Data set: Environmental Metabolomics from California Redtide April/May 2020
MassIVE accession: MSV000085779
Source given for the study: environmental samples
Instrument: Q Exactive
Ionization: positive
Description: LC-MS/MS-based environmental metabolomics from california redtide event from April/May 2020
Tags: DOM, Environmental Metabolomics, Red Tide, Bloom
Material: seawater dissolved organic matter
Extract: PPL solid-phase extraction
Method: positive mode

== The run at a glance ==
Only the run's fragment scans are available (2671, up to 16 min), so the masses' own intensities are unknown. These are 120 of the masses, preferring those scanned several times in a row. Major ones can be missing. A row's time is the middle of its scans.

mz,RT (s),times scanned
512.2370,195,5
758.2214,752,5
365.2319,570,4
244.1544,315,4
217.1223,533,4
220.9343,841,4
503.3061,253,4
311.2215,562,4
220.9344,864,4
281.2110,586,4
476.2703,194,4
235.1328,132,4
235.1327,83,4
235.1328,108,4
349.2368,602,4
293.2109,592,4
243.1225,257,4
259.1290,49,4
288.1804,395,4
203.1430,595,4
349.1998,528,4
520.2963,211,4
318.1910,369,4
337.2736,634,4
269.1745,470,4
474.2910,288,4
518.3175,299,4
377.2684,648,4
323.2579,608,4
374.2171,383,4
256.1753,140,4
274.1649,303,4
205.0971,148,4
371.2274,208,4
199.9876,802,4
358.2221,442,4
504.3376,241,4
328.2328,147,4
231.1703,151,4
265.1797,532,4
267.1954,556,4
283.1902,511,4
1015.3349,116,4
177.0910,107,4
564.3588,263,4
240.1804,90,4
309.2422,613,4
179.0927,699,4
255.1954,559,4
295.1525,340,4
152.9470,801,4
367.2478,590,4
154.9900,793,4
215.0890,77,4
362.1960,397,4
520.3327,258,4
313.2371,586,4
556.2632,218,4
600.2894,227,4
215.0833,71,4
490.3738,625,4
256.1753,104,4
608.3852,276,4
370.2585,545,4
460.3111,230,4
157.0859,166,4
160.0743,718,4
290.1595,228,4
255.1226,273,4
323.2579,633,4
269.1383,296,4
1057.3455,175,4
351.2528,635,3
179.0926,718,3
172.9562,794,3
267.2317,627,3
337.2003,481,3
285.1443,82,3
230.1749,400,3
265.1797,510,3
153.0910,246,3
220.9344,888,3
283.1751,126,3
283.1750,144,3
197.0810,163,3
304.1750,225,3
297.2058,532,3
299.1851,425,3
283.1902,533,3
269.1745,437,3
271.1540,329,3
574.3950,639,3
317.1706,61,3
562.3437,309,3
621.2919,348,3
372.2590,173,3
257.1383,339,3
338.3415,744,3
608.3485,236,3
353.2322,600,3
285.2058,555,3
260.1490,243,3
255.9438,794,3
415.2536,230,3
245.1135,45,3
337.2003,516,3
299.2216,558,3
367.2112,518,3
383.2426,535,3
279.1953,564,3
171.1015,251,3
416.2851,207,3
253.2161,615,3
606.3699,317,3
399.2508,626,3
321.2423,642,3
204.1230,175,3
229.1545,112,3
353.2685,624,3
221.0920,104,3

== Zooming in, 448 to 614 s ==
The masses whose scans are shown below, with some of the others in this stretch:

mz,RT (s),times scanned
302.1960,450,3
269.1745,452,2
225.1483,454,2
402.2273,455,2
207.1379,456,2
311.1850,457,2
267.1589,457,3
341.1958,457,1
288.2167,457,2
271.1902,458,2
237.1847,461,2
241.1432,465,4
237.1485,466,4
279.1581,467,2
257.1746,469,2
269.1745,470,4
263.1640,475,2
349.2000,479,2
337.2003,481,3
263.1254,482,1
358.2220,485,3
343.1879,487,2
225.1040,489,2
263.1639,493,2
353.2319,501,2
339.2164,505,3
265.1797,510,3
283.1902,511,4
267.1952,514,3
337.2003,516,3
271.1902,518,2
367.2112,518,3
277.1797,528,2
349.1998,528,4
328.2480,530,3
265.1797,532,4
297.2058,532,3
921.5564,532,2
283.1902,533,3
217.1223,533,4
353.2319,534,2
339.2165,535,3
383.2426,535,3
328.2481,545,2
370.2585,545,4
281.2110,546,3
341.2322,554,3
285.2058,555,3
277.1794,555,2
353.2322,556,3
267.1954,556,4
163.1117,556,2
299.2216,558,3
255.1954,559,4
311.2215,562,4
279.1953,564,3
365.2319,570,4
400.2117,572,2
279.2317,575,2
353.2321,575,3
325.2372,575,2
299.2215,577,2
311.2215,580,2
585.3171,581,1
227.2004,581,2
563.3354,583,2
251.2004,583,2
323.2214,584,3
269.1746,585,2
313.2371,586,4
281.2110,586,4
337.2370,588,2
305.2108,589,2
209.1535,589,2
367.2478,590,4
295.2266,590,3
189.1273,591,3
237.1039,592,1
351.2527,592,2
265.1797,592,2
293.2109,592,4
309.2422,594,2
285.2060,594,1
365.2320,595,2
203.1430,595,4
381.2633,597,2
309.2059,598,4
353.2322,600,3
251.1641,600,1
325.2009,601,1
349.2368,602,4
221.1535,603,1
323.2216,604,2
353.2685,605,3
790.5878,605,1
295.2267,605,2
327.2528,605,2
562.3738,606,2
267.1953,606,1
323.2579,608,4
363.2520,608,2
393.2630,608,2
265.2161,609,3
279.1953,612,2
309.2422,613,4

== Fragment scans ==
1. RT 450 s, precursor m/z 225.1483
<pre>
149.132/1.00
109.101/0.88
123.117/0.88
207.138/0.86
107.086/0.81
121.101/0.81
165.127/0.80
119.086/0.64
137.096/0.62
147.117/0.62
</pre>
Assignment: Ion C13H21O3+, likely [M+H]+ of C13H20O3; structure open.
Annotated peaks: m/z 107.086 C8H11+ (loss of C5H10O3) | m/z 109.101 C8H13+ (loss of C5H8O3) | m/z 119.086 C9H11+ (loss of C4H10O3) | m/z 149.132 C11H17+ (loss of C2H4O3) | m/z 165.127 C11H17O+ (loss of C2H4O2) | m/z 207.138 C13H19O2+ (loss of H2O)

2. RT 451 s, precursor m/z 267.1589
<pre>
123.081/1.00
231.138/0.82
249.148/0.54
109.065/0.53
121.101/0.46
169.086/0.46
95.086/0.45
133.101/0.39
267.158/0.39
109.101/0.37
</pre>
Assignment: Ion formula C15H23O4+; adduct and structure open.
Annotated peaks: m/z 95.086 C7H11+ (loss of C8H12O4) | m/z 109.065 C7H9O+ (loss of C8H14O3) | m/z 109.101 C8H13+ (loss of C7H10O4) | m/z 169.086 C9H13O3+ (loss of C6H10O) | m/z 231.138 C15H19O2+ (loss of 2 H2O) | m/z 267.158 precursor

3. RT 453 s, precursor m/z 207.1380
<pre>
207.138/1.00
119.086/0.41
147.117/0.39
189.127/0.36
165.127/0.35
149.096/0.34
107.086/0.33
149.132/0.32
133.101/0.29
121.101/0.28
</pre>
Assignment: Ion formula C13H19O2+; adduct and structure open.
Annotated peaks: m/z 107.086 C8H11+ (loss of C5H8O2) | m/z 119.086 C9H11+ (loss of C4H8O2) | m/z 149.132 C11H17+ (loss of C2H2O2) | m/z 165.127 C11H17O+ (loss of C2H2O) | m/z 189.127 C13H17O+ (loss of H2O) | m/z 207.138 precursor

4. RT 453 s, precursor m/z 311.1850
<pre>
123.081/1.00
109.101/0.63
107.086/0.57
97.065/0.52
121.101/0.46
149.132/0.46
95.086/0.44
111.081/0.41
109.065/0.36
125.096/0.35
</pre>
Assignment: Ion formula C17H27O5+; adduct and structure open.
Annotated peaks: m/z 95.086 C7H11+ | m/z 97.065 C6H9O+ | m/z 107.086 C8H11+ | m/z 109.065 C7H9O+ | m/z 109.101 C8H13+ | m/z 111.081 C7H11O+ | m/z 125.096 C8H13O+ (loss of C9H14O4) | m/z 149.132 C11H17+ (loss of C6H10O5)

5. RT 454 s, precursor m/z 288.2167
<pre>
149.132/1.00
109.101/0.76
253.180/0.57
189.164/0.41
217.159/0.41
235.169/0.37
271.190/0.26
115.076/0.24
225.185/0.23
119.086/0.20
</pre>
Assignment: Ion C15H30NO4+, likely [M+NH4]+ of C15H26O4; structure open.
Annotated peaks: m/z 109.101 C8H13+ (loss of C7H17NO4) | m/z 115.076 C6H11O2+ (loss of C9H19NO2) | m/z 119.086 C9H11+ | m/z 149.132 C11H17+ | m/z 189.164 C14H21+ | m/z 217.159 C15H21O+ | m/z 225.185 C14H25O2+ (loss of CH5NO2) | m/z 235.169 C15H23O2+ (loss of 2 H2O + NH3)

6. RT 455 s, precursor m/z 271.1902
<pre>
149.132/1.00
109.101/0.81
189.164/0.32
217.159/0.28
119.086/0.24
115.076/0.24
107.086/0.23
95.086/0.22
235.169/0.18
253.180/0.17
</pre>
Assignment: Appears at about the same time as scan 5, and together they fit one molecule, C15H26O4, as [M+NH4]+ there and [M+H]+ here. So this ion is probably C15H27O4+.
Annotated peaks: m/z 95.086 C7H11+ (loss of C8H16O4) | m/z 107.086 C8H11+ (loss of C7H16O4) | m/z 109.101 C8H13+ (loss of C7H14O4) | m/z 115.076 C6H11O2+ (loss of C9H16O2) | m/z 119.086 C9H11+ | m/z 149.132 C11H17+ (loss of C4H10O4) | m/z 189.164 C14H21+ | m/z 217.159 C15H21O+ (loss of 3 H2O) | m/z 235.169 C15H23O2+ (loss of 2 H2O) | m/z 253.180 C15H25O3+ (loss of H2O)

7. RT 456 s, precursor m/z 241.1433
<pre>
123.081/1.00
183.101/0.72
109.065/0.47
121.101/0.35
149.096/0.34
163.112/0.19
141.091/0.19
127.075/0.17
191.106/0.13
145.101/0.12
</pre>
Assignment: Ion formula C13H21O4+; adduct and structure open.
Annotated peaks: m/z 109.065 C7H9O+ (loss of C6H12O3) | m/z 127.075 C7H11O2+ (loss of C6H10O2) | m/z 141.091 C8H13O2+ (loss of C5H8O2) | m/z 145.101 C11H13+ | m/z 163.112 C11H15O+ (loss of C2H6O3) | m/z 183.101 C10H15O3+ (loss of C3H6O) | m/z 191.106 C12H15O2+

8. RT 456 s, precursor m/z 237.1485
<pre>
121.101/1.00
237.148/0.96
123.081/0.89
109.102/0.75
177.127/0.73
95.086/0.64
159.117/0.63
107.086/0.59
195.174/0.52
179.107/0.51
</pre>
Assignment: Ion formula C14H21O3+; adduct and structure open.
Annotated peaks: m/z 95.086 C7H11+ (loss of C7H10O3) | m/z 107.086 C8H11+ (loss of C6H10O3) | m/z 109.102 C8H13+ (loss of C6H8O3) | m/z 159.117 C12H15+ (loss of C2H6O3) | m/z 177.127 C12H17O+ (loss of C2H4O2) | m/z 179.107 C11H15O2+ (loss of C3H6O) | m/z 237.148 precursor
Structure candidates for C14H20O3 [M+H]+, most likely first: CC(=O)C=C(C)C12OOC(C=C1C)CC2(C)C, p=0.09 | CC(=O)C=C(C)C12OC1(C)C1OC1CC2(C)C, p=0.05 | none of these, p=0.86

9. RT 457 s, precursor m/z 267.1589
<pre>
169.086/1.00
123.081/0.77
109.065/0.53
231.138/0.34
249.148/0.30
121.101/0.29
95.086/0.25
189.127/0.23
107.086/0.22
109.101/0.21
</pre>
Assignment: Ion formula C15H23O4+; adduct and structure open.
Annotated peaks: m/z 95.086 C7H11+ (loss of C8H12O4) | m/z 107.086 C8H11+ (loss of C7H12O4) | m/z 109.065 C7H9O+ (loss of C8H14O3) | m/z 109.101 C8H13+ (loss of C7H10O4) | m/z 169.086 C9H13O3+ (loss of C6H10O) | m/z 189.127 C13H17O+ (loss of C2H6O3) | m/z 231.138 C15H19O2+ (loss of 2 H2O) | m/z 249.148 C15H21O3+ (loss of H2O)

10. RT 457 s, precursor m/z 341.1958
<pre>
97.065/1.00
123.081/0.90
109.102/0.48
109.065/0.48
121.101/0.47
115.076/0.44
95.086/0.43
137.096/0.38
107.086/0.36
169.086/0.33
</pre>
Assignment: Ion formula probably C18H29O6+.
Annotated peaks: m/z 95.086 C7H11+ | m/z 97.065 C6H9O+ | m/z 107.086 C8H11+ | m/z 109.065 C7H9O+ | m/z 109.102 C8H13+ | m/z 115.076 C6H11O2+ | m/z 169.086 C9H13O3+ (loss of C9H16O3)

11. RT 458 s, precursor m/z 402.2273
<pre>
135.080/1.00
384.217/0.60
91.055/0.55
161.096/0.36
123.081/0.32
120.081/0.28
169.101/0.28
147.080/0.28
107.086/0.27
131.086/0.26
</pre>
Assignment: Ion formula C23H32NO5+; adduct and structure open.
Annotated peaks: m/z 91.055 C7H7+ | m/z 107.086 C8H11+ | m/z 120.081 C8H10N+ | m/z 131.086 C10H11+ | m/z 147.080 C10H11O+ | m/z 161.096 C11H13O+ | m/z 169.101 C13H13+ | m/z 384.217 C23H30NO4+ (loss of H2O)

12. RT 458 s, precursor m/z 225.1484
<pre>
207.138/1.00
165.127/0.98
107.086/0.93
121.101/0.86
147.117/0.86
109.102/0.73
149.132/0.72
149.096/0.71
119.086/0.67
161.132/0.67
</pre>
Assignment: Ion C13H21O3+, likely [M+H]+ of C13H20O3; structure open.
Annotated peaks: m/z 107.086 C8H11+ (loss of C5H10O3) | m/z 109.102 C8H13+ (loss of C5H8O3) | m/z 119.086 C9H11+ (loss of C4H10O3) | m/z 149.132 C11H17+ (loss of C2H4O3) | m/z 161.132 C12H17+ (loss of CH2O2 + H2O) | m/z 165.127 C11H17O+ (loss of C2H4O2) | m/z 207.138 C13H19O2+ (loss of H2O)

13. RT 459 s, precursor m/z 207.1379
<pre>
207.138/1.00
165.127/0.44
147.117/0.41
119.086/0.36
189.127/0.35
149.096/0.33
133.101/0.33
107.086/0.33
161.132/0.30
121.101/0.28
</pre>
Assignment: Ion formula C13H19O2+; adduct and structure open.
Annotated peaks: m/z 107.086 C8H11+ (loss of C5H8O2) | m/z 119.086 C9H11+ (loss of C4H8O2) | m/z 161.132 C12H17+ (loss of CH2O2) | m/z 165.127 C11H17O+ (loss of C2H2O) | m/z 189.127 C13H17O+ (loss of H2O) | m/z 207.138 precursor

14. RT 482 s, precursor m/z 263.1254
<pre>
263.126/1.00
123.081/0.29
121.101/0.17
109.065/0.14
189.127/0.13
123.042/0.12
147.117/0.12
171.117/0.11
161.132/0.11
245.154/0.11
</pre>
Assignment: Ion C13H20NaO4+, likely [M+Na]+ of C13H20O4; structure open.
Annotated peaks: m/z 109.065 C7H9O+ (loss of C6H11NaO3) | m/z 123.042 C5H8NaO2+ (loss of C8H12O2) | m/z 161.132 C12H17+ (loss of CH3NaO4) | m/z 171.117 C13H15+ | m/z 189.127 C13H17O+ | m/z 263.126 precursor

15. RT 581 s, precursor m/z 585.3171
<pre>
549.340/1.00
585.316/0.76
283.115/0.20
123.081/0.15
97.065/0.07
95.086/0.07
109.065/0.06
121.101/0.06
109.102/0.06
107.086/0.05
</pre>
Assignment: Low-mass fragments fit 109.102 C8H13+, 109.065 C7H9O+, 107.086 C8H11+, 97.065 C6H9O+, 95.086 C7H11+.

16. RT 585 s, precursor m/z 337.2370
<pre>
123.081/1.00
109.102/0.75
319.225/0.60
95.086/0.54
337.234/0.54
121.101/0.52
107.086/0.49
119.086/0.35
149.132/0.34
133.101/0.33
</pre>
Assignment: Low-mass fragments fit 149.132 C11H17+, 119.086 C9H11+, 109.102 C8H13+, 107.086 C8H11+, 95.086 C7H11+.

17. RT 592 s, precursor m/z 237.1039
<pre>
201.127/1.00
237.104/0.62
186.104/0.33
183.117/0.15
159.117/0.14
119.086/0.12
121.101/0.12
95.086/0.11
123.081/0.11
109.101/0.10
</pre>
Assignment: Ion formula probably C14H18ClO+.
Annotated peaks: m/z 95.086 C7H11+ (loss of C7H7ClO) | m/z 109.101 C8H13+ (loss of C6H5ClO) | m/z 119.086 C9H11+ (loss of C5H7ClO) | m/z 159.117 C12H15+ (loss of C2H3ClO) | m/z 183.117 C14H15+ | m/z 201.127 C14H17O+ (loss of HCl) | m/z 237.104 precursor

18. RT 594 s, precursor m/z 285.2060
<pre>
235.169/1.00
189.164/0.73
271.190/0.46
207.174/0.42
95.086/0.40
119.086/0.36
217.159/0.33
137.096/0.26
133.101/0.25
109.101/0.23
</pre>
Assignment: Ion C16H29O4+, likely [M+H]+ of C16H28O4; structure open.
Annotated peaks: m/z 95.086 C7H11+ (loss of C9H18O4) | m/z 109.101 C8H13+ (loss of C8H16O4) | m/z 119.086 C9H11+ | m/z 189.164 C14H21+ | m/z 207.174 C14H23O+ (loss of C2H6O3) | m/z 217.159 C15H21O+ | m/z 235.169 C15H23O2+ | m/z 271.190 C15H27O4+ (loss of CH2)

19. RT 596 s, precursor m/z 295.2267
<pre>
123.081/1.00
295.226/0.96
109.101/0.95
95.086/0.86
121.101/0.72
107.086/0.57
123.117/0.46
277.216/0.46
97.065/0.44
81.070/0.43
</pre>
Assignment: Ion formula C18H31O3+; adduct and structure open.
Annotated peaks: m/z 81.070 C6H9+ | m/z 95.086 C7H11+ | m/z 97.065 C6H9O+ (loss of C12H22O2) | m/z 107.086 C8H11+ (loss of C10H20O3) | m/z 109.101 C8H13+ (loss of C10H18O3) | m/z 295.226 precursor

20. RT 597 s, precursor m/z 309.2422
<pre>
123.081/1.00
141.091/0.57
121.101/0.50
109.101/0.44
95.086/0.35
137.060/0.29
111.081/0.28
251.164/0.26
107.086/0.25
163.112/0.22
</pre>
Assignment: Ion formula C19H33O3+; adduct and structure open.
Annotated peaks: m/z 95.086 C7H11+ | m/z 107.086 C8H11+ | m/z 109.101 C8H13+ | m/z 111.081 C7H11O+ (loss of C12H22O2) | m/z 137.060 C8H9O2+ (loss of C11H24O) | m/z 141.091 C8H13O2+ (loss of C11H20O) | m/z 163.112 C11H15O+ (loss of C8H18O2) | m/z 251.164 C15H23O3+ (loss of C4H10)

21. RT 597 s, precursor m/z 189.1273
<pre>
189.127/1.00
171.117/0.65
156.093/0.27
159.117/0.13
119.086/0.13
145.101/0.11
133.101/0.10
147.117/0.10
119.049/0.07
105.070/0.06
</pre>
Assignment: Ion formula C13H17O+; adduct and structure open.
Annotated peaks: m/z 105.070 C8H9+ (loss of C5H8O) | m/z 119.049 C8H7O+ (loss of C5H10) | m/z 119.086 C9H11+ (loss of C4H6O) | m/z 145.101 C11H13+ (loss of C2H4O) | m/z 156.093 C12H12+• | m/z 159.117 C12H15+ (loss of CH2O) | m/z 171.117 C13H15+ (loss of H2O) | m/z 189.127 precursor

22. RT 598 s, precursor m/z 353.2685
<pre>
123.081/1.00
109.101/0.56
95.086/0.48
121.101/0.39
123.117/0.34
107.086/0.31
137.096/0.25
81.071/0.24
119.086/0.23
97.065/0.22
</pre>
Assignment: Ion C21H37O4+, likely [M+H]+ of C21H36O4; structure open.
Annotated peaks: m/z 81.071 C6H9+ | m/z 95.086 C7H11+ | m/z 97.065 C6H9O+ | m/z 107.086 C8H11+ | m/z 109.101 C8H13+ | m/z 119.086 C9H11+

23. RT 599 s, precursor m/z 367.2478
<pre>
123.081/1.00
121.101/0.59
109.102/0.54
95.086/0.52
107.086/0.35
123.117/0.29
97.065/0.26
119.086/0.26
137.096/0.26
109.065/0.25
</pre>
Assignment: Ion C21H35O5+, likely [M+H]+ of C21H34O5; structure open.
Annotated peaks: m/z 95.086 C7H11+ | m/z 97.065 C6H9O+ | m/z 107.086 C8H11+ | m/z 109.065 C7H9O+ | m/z 109.102 C8H13+ | m/z 119.086 C9H11+

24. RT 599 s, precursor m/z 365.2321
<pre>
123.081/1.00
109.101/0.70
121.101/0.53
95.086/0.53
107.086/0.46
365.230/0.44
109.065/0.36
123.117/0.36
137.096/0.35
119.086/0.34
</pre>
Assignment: Ion formula C21H33O5+; adduct and structure open. Another ion of the same compound would help confirm this.
Annotated peaks: m/z 95.086 C7H11+ | m/z 107.086 C8H11+ | m/z 109.065 C7H9O+ | m/z 109.101 C8H13+ | m/z 119.086 C9H11+ | m/z 365.230 precursor

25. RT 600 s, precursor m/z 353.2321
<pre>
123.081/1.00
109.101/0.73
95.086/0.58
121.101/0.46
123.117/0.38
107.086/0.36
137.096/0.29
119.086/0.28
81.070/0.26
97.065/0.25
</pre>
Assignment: Ion formula C20H33O5+; adduct and structure open.
Annotated peaks: m/z 81.070 C6H9+ | m/z 95.086 C7H11+ | m/z 97.065 C6H9O+ | m/z 107.086 C8H11+ | m/z 109.101 C8H13+ | m/z 119.086 C9H11+

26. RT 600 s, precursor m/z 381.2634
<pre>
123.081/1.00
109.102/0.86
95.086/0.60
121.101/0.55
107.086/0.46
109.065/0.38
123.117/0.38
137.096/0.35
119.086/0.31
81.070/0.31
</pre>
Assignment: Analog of FA 20:3;O2; mass difference +42.0106, +C2H2O. Likely C22H36O5, observed as [M+H]+. Treat the relationship as a lead only.
Annotated peaks: m/z 81.070 C6H9+ | m/z 95.086 C7H11+ | m/z 107.086 C8H11+ | m/z 109.065 C7H9O+ | m/z 109.102 C8H13+ | m/z 119.086 C9H11+

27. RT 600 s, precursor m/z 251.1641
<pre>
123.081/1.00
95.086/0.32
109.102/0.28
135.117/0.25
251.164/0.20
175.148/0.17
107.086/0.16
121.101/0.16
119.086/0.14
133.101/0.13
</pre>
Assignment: Ion formula C15H23O3+; adduct and structure open.
Annotated peaks: m/z 95.086 C7H11+ (loss of C8H12O3) | m/z 107.086 C8H11+ (loss of C7H12O3) | m/z 109.102 C8H13+ (loss of C7H10O3) | m/z 119.086 C9H11+ (loss of C6H12O3) | m/z 175.148 C13H19+ (loss of C2H4O3) | m/z 251.164 precursor

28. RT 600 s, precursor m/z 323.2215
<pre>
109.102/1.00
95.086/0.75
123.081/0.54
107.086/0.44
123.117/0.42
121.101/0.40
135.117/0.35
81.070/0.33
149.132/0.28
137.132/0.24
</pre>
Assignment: Ion formula C19H31O4+; adduct and structure open.
Annotated peaks: m/z 81.070 C6H9+ | m/z 95.086 C7H11+ | m/z 107.086 C8H11+ | m/z 109.102 C8H13+ | m/z 137.132 C10H17+ (loss of C9H14O4) | m/z 149.132 C11H17+ (loss of C8H14O4)

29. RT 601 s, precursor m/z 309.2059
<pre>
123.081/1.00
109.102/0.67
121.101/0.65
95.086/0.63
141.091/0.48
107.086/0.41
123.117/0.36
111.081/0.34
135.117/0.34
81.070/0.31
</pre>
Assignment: Ion formula C18H29O4+; adduct and structure open.
Annotated peaks: m/z 81.070 C6H9+ | m/z 95.086 C7H11+ | m/z 107.086 C8H11+ | m/z 109.102 C8H13+ | m/z 111.081 C7H11O+ (loss of C11H18O3) | m/z 141.091 C8H13O2+ (loss of C10H16O2)

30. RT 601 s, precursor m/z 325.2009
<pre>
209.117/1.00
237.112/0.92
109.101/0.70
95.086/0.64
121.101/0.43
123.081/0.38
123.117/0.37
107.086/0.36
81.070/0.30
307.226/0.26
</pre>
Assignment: Ion C18H29O5+, likely [M+H]+ of C18H28O5; structure open.
Annotated peaks: m/z 81.070 C6H9+ | m/z 95.086 C7H11+ | m/z 107.086 C8H11+ | m/z 109.101 C8H13+ | m/z 209.117 C12H17O3+ (loss of C6H12O2) | m/z 237.112 C13H17O4+ (loss of C5H12O)

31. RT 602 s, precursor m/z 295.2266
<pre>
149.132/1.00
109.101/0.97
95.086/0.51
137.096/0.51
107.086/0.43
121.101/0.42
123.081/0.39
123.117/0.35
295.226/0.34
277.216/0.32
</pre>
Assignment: Ion formula C18H31O3+; adduct and structure open.
Annotated peaks: m/z 95.086 C7H11+ | m/z 107.086 C8H11+ (loss of C10H20O3) | m/z 109.101 C8H13+ (loss of C10H18O3) | m/z 149.132 C11H17+ (loss of C7H14O3) | m/z 295.226 precursor

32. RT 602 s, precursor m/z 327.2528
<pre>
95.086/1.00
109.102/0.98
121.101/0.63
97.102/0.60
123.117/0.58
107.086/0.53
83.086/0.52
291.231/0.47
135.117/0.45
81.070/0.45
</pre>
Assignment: Level 3: related to FA 18:2, with +CH2O2 (+46.0055 Da). That gives C19H34O4 ([M+H]+). The formula is firmer than the structure.
Annotated peaks: m/z 81.070 C6H9+ | m/z 83.086 C6H11+ | m/z 95.086 C7H11+ | m/z 97.102 C7H13+ | m/z 107.086 C8H11+ | m/z 109.102 C8H13+

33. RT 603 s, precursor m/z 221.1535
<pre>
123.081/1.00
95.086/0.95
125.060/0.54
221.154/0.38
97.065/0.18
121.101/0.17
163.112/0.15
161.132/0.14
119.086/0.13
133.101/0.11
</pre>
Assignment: Ion formula C14H21O2+; adduct and structure open.
Annotated peaks: m/z 95.086 C7H11+ (loss of C7H10O2) | m/z 97.065 C6H9O+ (loss of C8H12O) | m/z 119.086 C9H11+ (loss of C5H10O2) | m/z 125.060 C7H9O2+ (loss of C7H12) | m/z 161.132 C12H17+ (loss of C2H4O2) | m/z 163.112 C11H15O+ (loss of C3H6O) | m/z 221.154 precursor

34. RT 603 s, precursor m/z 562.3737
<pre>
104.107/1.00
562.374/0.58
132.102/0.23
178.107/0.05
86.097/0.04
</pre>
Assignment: Tentatively LDGCC 22:6, CCC=CCC=CCC=CCC=CCC=CCC=CCCC(=O)OCC(O)COC(OCC[N+](C)(C)C)C(=O)[O-] or a related isomer (C32H51NO7, [M+H]+). Class: Glycerolipids.
Annotated peaks: m/z 86.097 C5H12N+ | m/z 104.107 C5H14NO+ | m/z 132.102 C6H14NO2+ | m/z 178.107 C7H16NO4+ | m/z 562.374 precursor

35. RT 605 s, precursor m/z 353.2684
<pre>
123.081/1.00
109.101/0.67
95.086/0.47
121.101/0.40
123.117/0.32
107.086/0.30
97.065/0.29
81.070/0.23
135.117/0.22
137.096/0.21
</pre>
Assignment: Ion C21H37O4+, likely [M+H]+ of C21H36O4; structure open.
Annotated peaks: m/z 81.070 C6H9+ | m/z 95.086 C7H11+ | m/z 97.065 C6H9O+ | m/z 107.086 C8H11+ | m/z 109.101 C8H13+

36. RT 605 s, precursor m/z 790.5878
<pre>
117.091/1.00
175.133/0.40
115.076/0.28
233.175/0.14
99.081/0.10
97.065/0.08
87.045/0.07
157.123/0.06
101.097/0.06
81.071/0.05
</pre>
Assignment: [M+NH4]+ of C39H80O14, probably CC(O)COC(C)COC(C)COC(C)COC(C)COC(C)COC(C)COC(C)COC(C)COC(C)COC(C)COC(C)COC(C)CO. Class: Organooxygen compounds.
Annotated peaks: m/z 81.071 C6H9+ | m/z 87.045 C4H7O2+ | m/z 97.065 C6H9O+ | m/z 99.081 C6H11O+ | m/z 101.097 C6H13O+ | m/z 115.076 C6H11O2+ | m/z 117.091 C6H13O2+ | m/z 157.123 C9H17O2+ | m/z 175.133 C9H19O3+ | m/z 233.175 C12H25O4+
Structure candidates for C39H80O14 [M+NH4]+, most likely first: CC(O)COC(C)COC(C)COC(C)COC(C)COC(C)COC(C)COC(C)COC(C)COC(C)COC(C)COC(C)COC(C)CO, p=0.75 | none of these, p=0.25

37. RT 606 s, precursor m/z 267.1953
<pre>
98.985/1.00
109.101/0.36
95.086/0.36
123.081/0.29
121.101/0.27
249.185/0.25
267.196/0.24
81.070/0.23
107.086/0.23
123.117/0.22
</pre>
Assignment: Ion formula C16H27O3+; adduct and structure open.
Annotated peaks: m/z 81.070 C6H9+ (loss of C10H18O3) | m/z 95.086 C7H11+ (loss of C9H16O3) | m/z 107.086 C8H11+ (loss of C8H16O3) | m/z 109.101 C8H13+ (loss of C8H14O3) | m/z 249.185 C16H25O2+ (loss of H2O) | m/z 267.196 precursor

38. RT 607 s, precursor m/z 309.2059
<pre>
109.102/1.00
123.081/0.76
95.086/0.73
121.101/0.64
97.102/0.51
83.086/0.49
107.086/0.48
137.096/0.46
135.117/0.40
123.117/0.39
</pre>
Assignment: Ion formula C18H29O4+; adduct and structure open.
Annotated peaks: m/z 83.086 C6H11+ | m/z 95.086 C7H11+ | m/z 97.102 C7H13+ | m/z 107.086 C8H11+ | m/z 109.102 C8H13+

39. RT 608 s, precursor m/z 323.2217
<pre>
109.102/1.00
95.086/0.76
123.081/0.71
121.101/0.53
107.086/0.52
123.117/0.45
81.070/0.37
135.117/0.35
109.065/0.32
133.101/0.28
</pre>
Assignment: Ion formula C19H31O4+; adduct and structure open.
Annotated peaks: m/z 81.070 C6H9+ | m/z 95.086 C7H11+ | m/z 107.086 C8H11+ | m/z 109.065 C7H9O+ | m/z 109.102 C8H13+

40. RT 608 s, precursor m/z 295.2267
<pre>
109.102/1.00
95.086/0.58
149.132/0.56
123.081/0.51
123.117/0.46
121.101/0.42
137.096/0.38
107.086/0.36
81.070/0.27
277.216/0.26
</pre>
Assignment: Ion formula C18H31O3+; adduct and structure open.
Annotated peaks: m/z 81.070 C6H9+ | m/z 95.086 C7H11+ | m/z 107.086 C8H11+ (loss of C10H20O3) | m/z 109.102 C8H13+ (loss of C10H18O3) | m/z 149.132 C11H17+ (loss of C7H14O3) | m/z 277.216 C18H29O2+ (loss of H2O)

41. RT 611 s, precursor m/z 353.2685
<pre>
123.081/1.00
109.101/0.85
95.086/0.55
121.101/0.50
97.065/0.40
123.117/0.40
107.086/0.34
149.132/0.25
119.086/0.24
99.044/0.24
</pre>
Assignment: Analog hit: FA 18:2;O | [M+H]+ | delta +56.0262 | +C3H4O. So [M+H]+ of C21H36O4. Treat the relationship as a lead only.
Annotated peaks: m/z 95.086 C7H11+ | m/z 97.065 C6H9O+ | m/z 107.086 C8H11+ | m/z 109.101 C8H13+ | m/z 119.086 C9H11+ | m/z 149.132 C11H17+

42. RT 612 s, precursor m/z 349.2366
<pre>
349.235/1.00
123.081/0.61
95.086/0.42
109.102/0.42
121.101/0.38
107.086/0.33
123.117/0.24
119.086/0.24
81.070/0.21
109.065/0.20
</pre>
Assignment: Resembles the [M+H-H2O]+ spectrum of FA 18:3;O2 (m/z 293.2111); the precursor differs by +C3H4O. Ion formula C21H33O4+. The link is tentative.
Annotated peaks: m/z 81.070 C6H9+ | m/z 95.086 C7H11+ | m/z 107.086 C8H11+ | m/z 109.065 C7H9O+ | m/z 109.102 C8H13+ | m/z 119.086 C9H11+ | m/z 349.235 precursor

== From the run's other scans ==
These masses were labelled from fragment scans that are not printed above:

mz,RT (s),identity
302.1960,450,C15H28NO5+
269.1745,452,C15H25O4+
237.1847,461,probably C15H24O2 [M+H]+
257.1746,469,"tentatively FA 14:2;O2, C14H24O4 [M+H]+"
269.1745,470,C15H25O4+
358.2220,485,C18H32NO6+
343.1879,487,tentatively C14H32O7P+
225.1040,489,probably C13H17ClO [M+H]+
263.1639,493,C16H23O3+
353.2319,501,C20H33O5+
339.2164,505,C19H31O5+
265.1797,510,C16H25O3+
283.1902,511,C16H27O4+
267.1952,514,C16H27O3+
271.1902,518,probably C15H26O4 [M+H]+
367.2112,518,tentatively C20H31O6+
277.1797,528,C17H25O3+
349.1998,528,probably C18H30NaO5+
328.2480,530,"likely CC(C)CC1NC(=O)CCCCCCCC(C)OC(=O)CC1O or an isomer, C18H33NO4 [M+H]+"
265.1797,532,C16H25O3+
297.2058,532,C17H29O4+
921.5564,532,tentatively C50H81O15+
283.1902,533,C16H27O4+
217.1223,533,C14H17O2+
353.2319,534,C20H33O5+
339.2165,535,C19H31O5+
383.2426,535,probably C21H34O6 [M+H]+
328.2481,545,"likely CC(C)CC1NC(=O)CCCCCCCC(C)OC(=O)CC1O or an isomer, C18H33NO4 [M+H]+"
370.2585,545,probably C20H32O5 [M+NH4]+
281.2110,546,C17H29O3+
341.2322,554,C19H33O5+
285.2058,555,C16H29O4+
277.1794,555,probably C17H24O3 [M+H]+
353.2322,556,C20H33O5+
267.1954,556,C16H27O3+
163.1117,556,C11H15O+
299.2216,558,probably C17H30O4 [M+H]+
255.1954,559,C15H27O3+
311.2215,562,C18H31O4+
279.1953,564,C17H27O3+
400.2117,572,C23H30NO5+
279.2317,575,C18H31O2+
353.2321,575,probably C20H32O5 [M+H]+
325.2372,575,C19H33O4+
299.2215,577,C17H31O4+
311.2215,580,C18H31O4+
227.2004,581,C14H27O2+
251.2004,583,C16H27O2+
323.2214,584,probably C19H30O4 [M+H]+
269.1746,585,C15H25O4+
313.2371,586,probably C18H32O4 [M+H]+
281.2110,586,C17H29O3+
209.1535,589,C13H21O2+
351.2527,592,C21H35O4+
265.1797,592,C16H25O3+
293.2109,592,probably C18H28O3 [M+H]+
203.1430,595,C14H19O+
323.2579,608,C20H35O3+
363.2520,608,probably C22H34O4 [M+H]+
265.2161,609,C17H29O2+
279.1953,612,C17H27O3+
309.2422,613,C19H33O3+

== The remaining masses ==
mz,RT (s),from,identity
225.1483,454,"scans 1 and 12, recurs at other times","probably C13H20O3 [M+H]+ (perhaps background, or a peak's tail)"
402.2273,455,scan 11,C23H32NO5+
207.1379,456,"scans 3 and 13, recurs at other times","C13H19O2+ (perhaps background, or a peak's tail)"
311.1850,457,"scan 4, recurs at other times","C17H27O5+ (perhaps background, or a peak's tail)"
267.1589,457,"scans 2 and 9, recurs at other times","C15H23O4+ (perhaps background, or a peak's tail)"
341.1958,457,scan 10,tentatively C18H29O6+
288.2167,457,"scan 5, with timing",probably [M+NH4]+ of the molecule that gives 271.1902 (C15H26O4)
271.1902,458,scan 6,probably C15H26O4 [M+H]+
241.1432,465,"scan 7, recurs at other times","C13H21O4+ (perhaps background, or a peak's tail)"
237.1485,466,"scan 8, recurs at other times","C14H21O3+ (perhaps background, or a peak's tail)"
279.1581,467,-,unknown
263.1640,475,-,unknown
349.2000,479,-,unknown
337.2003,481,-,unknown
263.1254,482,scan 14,probably C13H20O4 [M+Na]+
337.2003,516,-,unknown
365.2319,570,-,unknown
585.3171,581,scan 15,unknown
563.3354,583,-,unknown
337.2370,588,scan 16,unknown
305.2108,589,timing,probably [M+H-H2O]+ of the molecule that gives 323.2214 (C19H30O4)
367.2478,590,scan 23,probably C21H34O5 [M+H]+
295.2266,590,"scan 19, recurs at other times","C18H31O3+ (perhaps background, or a peak's tail)"
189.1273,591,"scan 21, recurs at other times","C13H17O+ (perhaps background, or a peak's tail)"
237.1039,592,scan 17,tentatively C14H18ClO+
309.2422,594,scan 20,C19H33O3+
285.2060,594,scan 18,probably C16H28O4 [M+H]+
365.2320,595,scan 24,probably C21H33O5+
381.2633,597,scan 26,probably C22H36O5 [M+H]+
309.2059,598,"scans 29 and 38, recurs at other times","C18H29O4+ (perhaps background, or a peak's tail)"
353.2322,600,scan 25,C20H33O5+
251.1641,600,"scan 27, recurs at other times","C15H23O3+ (perhaps background, or a peak's tail)"
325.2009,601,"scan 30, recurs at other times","probably C18H28O5 [M+H]+ (perhaps background, or a peak's tail)"
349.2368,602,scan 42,C21H33O4+
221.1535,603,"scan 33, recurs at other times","C14H21O2+ (perhaps background, or a peak's tail)"
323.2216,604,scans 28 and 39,C19H31O4+
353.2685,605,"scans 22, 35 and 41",probably C21H36O4 [M+H]+
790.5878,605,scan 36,"likely CC(O)COC(C)COC(C)COC(C)COC(C)COC(C)COC(C)COC(C)COC(C)COC(C)COC(C)COC(C)COC(C)CO, C39H80O14 [M+NH4]+, usually a lab contaminant"
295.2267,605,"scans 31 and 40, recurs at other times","C18H31O3+ (perhaps background, or a peak's tail)"
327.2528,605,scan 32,probably C19H34O4 [M+H]+
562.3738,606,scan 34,"tentatively LDGCC 22:6 or an isomer, C32H51NO7 [M+H]+"
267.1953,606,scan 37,C16H27O3+
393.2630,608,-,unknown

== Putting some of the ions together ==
- At 458 s, 2 masses probably come from one molecule, C15H26O4: 271.1902 [M+H]+ and 288.2167 [M+NH4]+.
- At 584 s, 2 masses probably come from one molecule, C19H30O4: 323.2214 [M+H]+ and 305.2108 [M+H-H2O]+.